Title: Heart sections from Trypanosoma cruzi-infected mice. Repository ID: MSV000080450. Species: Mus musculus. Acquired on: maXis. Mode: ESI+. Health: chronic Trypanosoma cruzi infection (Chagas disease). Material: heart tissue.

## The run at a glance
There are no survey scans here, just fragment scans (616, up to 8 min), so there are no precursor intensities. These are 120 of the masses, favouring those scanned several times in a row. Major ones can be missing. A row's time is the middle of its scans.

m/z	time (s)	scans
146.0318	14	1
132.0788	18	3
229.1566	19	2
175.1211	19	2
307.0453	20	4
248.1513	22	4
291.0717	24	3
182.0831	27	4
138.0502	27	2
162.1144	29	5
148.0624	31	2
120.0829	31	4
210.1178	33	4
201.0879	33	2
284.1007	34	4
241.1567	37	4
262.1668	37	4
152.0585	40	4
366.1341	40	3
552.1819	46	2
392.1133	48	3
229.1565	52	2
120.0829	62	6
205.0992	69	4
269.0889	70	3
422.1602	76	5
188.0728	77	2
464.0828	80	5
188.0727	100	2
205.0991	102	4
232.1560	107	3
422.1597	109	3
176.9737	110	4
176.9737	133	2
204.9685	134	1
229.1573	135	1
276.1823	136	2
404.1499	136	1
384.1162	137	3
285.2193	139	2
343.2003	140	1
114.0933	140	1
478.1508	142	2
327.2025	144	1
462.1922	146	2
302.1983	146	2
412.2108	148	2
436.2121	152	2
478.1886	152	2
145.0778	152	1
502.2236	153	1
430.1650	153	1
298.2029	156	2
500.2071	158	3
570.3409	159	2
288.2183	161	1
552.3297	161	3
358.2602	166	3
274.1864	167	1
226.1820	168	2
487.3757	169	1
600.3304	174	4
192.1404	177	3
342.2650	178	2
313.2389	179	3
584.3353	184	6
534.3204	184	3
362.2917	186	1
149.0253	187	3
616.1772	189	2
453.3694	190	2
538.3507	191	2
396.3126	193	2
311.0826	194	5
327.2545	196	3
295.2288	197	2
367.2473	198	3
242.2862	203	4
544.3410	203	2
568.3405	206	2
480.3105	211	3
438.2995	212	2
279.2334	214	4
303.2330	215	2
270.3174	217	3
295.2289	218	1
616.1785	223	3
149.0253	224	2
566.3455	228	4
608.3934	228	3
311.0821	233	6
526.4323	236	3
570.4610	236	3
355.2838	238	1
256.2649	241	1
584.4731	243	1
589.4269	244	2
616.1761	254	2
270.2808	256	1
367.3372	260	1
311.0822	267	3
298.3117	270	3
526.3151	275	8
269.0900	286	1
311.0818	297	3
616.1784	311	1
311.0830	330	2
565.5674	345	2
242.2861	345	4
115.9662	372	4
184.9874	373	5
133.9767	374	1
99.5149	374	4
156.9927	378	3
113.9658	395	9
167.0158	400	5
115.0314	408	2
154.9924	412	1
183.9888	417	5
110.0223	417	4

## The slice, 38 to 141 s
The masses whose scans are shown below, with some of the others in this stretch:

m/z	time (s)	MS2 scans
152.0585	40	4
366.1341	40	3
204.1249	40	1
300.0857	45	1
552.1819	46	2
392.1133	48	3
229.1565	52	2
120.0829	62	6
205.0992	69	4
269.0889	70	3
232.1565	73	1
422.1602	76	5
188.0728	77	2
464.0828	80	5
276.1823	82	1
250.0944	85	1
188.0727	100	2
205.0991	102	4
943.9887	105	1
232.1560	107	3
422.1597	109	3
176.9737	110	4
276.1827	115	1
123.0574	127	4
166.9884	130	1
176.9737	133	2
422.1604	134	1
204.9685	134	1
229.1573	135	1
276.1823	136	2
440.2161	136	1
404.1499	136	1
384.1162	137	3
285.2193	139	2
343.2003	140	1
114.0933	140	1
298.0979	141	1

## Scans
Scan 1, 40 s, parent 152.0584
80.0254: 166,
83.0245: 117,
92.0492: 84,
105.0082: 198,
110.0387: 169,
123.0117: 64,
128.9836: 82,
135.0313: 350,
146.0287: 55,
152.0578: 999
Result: Tentative composition C5H6N5O+. A better scan would help confirm this.

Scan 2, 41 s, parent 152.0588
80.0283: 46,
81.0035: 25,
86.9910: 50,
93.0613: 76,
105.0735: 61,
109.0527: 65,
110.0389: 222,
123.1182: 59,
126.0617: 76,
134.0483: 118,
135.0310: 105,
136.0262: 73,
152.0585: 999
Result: Neutral losses: H2O to 134.0483, HNCO to 109.0527.

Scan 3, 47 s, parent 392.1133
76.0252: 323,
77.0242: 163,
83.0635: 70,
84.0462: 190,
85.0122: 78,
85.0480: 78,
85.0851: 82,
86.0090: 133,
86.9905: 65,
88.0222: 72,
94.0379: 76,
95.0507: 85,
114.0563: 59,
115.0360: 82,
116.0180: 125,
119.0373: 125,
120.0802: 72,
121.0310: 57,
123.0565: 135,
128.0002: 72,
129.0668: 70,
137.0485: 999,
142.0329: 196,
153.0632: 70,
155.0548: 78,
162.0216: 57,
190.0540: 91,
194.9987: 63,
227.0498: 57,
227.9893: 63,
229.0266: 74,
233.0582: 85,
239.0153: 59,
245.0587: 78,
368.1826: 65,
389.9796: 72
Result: Fragments with one fitting formula: 114.0563 C5H8NO2+, 95.0507 C6H7O+.

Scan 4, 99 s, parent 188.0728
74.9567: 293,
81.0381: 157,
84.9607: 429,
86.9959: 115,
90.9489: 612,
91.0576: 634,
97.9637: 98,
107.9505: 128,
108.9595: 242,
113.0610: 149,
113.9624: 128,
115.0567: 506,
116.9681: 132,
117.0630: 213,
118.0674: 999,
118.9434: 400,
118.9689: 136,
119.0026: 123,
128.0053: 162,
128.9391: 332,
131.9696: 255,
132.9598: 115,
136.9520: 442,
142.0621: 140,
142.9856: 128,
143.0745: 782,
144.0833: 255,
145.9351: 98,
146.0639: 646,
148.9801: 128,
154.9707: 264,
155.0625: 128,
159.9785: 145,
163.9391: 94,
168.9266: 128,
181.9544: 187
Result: The ion is C11H10NO2+. A better scan would help confirm this. Much of the strong signal is not assigned to this ion.

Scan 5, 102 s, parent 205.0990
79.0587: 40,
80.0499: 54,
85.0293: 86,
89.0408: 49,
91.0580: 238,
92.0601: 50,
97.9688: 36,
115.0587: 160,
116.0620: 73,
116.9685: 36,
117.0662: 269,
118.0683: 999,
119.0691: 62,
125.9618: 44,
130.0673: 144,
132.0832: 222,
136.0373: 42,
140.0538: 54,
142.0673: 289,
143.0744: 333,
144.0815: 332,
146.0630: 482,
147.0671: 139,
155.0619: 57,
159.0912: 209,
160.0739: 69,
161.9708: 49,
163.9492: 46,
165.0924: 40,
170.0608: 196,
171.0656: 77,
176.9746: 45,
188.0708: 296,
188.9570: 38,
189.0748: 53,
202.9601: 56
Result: The ion is C11H13N2O2+. A better scan would help confirm this. Much of the strong signal is not assigned to this ion.

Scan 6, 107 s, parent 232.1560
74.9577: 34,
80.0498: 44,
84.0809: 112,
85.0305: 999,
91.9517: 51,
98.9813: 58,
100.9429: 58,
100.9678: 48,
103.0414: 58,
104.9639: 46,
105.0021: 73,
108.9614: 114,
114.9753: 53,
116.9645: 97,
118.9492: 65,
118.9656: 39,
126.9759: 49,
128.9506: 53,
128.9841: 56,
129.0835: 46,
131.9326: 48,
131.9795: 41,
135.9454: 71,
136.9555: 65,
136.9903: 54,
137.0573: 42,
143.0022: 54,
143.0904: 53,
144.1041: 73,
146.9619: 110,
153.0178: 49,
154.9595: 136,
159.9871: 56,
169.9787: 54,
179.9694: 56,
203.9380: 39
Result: Tentative composition C11H22NO4+. Much of the strong signal is not assigned to this ion.

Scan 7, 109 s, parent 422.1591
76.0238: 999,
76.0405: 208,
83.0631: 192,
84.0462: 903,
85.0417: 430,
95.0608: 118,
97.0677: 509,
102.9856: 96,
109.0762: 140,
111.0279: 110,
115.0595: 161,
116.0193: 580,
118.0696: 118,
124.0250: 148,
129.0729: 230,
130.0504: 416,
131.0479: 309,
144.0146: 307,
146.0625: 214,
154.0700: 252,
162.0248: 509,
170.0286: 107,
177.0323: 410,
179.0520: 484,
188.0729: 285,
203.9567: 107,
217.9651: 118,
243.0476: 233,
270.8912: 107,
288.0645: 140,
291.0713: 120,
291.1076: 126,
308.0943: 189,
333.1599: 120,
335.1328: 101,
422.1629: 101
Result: Ion C16H28N3O8S+, likely [M+H]+ of C16H27N3O8S; structure open. A better scan would help confirm this.
Fragment ions: 422.1629: C16H28N3O8S+ precursor | 291.1076: C12H19O8+ | 291.0713: C15H15O4S+ | 288.0645: C10H14N3O5S+ | 243.0476: C14H11O2S+ | 188.0729: C8H14NO2S+ | 179.0520: C10H11OS+ | 146.0625: C6H12NOS+ | 130.0504: C5H8NO3+ | 129.0729: C7H13S+ | 124.0250: C2H6NO5+ | 118.0696: C5H12NS+ | 109.0762: C6H9N2+ | 102.9856: C3H3O2S+ | 95.0608: C5H7N2+ | 76.0405: C2H6NO2+

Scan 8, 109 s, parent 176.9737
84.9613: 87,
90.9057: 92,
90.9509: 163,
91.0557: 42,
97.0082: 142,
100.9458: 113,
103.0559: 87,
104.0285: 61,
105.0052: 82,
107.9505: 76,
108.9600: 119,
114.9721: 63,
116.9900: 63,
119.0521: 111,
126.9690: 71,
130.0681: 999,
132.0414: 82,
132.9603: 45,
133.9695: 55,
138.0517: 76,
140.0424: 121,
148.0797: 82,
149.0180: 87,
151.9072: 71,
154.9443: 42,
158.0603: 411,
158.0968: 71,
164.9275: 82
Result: Neutral losses: HPO3 to 97.0082.

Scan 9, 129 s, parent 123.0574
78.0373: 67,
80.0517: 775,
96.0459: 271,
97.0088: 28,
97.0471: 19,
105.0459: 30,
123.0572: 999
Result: Neutral losses: HCN to 96.0459, HNCO to 80.0517. Fragments with one fitting formula: 96.0459 C5H6NO+.

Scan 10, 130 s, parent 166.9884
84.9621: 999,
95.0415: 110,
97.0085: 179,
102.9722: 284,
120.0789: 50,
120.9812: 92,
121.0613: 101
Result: Likely inorganic or metal-containing ion.

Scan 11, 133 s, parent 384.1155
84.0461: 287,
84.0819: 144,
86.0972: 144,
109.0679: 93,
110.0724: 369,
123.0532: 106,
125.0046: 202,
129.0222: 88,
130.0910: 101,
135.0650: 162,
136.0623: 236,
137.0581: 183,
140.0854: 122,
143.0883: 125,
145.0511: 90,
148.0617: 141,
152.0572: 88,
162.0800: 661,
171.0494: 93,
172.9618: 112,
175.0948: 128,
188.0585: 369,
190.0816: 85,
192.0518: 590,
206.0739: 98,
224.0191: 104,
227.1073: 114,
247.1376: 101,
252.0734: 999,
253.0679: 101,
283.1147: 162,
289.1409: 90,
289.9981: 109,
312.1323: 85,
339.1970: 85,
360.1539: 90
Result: [M+H]+ of C14H17N5O8, probably S-N6-succinyladenosine, O=C(O)CC(Nc1ncnc2c1ncn2C1OC(CO)C(O)C1O)C(=O)O.
Ranked candidates for C14H17N5O8 [M+H]+: 80% S-N6-succinyladenosine, O=C(O)CC(Nc1ncnc2c1ncn2C1OC(CO)C(O)C1O)C(=O)O | 20% not listed
Fragment ions: 312.1323: C12H18N5O5+ (loss of C2O3) | 253.0679: C7H13N2O8+ | 252.0734: C9H10N5O4+ | 224.0191: C9H6NO6+ | 190.0816: C6H12N3O4+ | 171.0494: C4H11O7+ | 136.0623: C5H6N5+ protonated adenine | 110.0724: C5H8N3+ | 86.0972: C5H12N+ | 84.0819: C5H10N+ | 84.0461: C4H6NO+

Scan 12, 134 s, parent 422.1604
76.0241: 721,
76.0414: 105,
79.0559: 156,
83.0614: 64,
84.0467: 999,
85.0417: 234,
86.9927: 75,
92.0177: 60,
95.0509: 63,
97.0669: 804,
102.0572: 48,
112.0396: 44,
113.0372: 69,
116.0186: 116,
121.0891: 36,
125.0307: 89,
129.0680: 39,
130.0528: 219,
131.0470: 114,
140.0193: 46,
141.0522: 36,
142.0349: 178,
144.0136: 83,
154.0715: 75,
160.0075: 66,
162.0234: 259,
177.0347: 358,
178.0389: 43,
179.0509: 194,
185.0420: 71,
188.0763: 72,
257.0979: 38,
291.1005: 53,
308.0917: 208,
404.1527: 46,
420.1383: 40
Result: Ion C16H28N3O8S+, likely [M+H]+ of C16H27N3O8S; structure open. Much of the strong signal is not assigned to this ion.

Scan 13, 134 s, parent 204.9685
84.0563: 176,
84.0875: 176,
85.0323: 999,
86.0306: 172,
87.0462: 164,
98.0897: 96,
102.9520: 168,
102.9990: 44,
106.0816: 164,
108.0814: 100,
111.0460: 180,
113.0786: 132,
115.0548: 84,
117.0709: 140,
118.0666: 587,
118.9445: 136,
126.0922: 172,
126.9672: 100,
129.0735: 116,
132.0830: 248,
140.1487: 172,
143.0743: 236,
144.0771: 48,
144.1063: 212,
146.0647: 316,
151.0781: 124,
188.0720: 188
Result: No confident match or formula.

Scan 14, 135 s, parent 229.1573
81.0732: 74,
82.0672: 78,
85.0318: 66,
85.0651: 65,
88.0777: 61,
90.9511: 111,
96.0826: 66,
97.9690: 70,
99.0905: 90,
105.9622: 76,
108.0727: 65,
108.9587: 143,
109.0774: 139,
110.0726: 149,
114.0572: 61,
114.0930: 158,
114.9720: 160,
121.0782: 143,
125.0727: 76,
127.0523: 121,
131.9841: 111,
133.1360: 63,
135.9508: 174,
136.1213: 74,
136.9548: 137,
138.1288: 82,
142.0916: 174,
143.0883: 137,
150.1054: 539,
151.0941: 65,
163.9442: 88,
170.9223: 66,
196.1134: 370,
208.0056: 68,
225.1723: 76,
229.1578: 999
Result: Fragments with one fitting formula: 138.1288 C9H16N+, 125.0727 C6H9N2O+, 114.0930 C6H12NO+, 109.0774 C6H9N2+.

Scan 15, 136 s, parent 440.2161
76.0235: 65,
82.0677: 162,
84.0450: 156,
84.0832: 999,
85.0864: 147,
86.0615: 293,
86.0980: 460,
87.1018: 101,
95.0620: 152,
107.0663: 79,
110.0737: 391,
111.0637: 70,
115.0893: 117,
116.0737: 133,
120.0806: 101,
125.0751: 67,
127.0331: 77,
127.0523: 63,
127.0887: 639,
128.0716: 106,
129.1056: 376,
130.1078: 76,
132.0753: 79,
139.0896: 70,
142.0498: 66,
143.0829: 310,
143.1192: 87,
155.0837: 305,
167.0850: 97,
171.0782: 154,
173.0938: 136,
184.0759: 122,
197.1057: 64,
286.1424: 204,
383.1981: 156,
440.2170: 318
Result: The ion is C19H30N5O7+.

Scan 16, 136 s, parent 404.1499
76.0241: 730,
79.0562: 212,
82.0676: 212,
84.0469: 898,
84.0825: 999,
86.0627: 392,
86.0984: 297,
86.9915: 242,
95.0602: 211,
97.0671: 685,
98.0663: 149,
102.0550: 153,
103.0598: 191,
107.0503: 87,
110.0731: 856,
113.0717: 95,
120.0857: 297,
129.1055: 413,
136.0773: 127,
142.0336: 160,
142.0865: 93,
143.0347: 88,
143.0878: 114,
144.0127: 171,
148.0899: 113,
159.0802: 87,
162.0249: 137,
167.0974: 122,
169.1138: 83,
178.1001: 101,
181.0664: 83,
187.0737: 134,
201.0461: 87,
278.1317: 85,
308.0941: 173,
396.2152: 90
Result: Elutes with scan 12, and the two masses fit one molecule, C16H27N3O8S, as [M+H]+ there and [M+H-H2O]+ here. The ion is then C16H26N3O7S+.

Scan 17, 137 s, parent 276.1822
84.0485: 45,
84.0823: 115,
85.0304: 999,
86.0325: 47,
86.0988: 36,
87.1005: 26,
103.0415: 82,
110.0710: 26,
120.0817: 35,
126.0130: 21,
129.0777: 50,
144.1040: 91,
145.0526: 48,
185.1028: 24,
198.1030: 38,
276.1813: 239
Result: The ion is C13H26NO5+. A better scan would help confirm this. Much of the strong signal is not assigned to this ion.

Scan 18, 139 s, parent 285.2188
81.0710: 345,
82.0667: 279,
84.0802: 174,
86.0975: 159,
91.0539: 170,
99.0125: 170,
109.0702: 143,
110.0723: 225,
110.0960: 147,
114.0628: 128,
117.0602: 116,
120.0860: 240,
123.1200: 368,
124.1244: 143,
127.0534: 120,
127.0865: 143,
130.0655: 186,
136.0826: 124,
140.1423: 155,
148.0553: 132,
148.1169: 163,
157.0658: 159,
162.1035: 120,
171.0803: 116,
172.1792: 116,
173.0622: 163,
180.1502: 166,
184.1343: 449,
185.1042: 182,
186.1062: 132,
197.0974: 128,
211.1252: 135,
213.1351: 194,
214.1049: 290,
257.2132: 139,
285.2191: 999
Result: Fragments with one fitting formula: 140.1423 C9H18N+, 86.0975 C5H12N+, 84.0802 C5H10N+, 82.0667 C5H8N+, 81.0710 C6H9+. Often a marker: 86.0975 (leucine or isoleucine immonium), 84.0802 (lysine or pipecolate immonium); isomers are possible.

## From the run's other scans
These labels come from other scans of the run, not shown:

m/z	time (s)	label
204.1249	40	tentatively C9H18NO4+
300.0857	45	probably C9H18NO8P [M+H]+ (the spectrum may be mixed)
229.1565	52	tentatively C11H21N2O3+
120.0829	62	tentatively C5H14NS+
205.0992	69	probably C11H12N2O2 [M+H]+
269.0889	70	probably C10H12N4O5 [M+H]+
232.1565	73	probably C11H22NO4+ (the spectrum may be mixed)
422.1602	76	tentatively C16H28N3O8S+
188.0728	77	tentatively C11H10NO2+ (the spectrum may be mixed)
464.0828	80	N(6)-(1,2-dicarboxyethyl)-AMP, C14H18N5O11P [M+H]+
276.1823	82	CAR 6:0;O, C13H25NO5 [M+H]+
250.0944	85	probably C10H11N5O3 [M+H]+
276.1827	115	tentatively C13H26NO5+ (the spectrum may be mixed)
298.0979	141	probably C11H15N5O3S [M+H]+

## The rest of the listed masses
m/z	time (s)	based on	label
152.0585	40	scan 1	tentatively C5H6N5O+
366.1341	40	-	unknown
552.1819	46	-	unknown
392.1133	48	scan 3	unknown
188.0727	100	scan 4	probably C11H10NO2+ (the spectrum may be mixed)
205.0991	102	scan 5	probably C11H13N2O2+ (the spectrum may be mixed)
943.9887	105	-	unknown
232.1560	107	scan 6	tentatively C11H22NO4+ (the spectrum may be mixed)
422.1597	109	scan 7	probably C16H27N3O8S [M+H]+
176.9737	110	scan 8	unknown
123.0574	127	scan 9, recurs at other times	unknown (perhaps background, or a peak's tail)
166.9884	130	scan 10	probably an inorganic or metal-containing ion
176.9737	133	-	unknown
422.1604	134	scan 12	probably C16H27N3O8S [M+H]+ (the spectrum may be mixed)
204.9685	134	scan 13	unknown
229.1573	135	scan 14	unknown
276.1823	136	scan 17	probably C13H26NO5+ (the spectrum may be mixed)
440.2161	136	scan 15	probably C19H30N5O7+
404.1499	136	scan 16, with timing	probably [M+H-H2O]+ of the molecule that gives 422.1604 (C16H27N3O8S)
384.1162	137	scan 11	likely S-N6-succinyladenosine, C14H17N5O8 [M+H]+
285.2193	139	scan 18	unknown
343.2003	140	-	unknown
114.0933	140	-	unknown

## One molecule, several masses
- At 134 s, 2 masses probably come from one molecule, C16H27N3O8S: 422.1604 [M+H]+ and 404.1499 [M+H-H2O]+.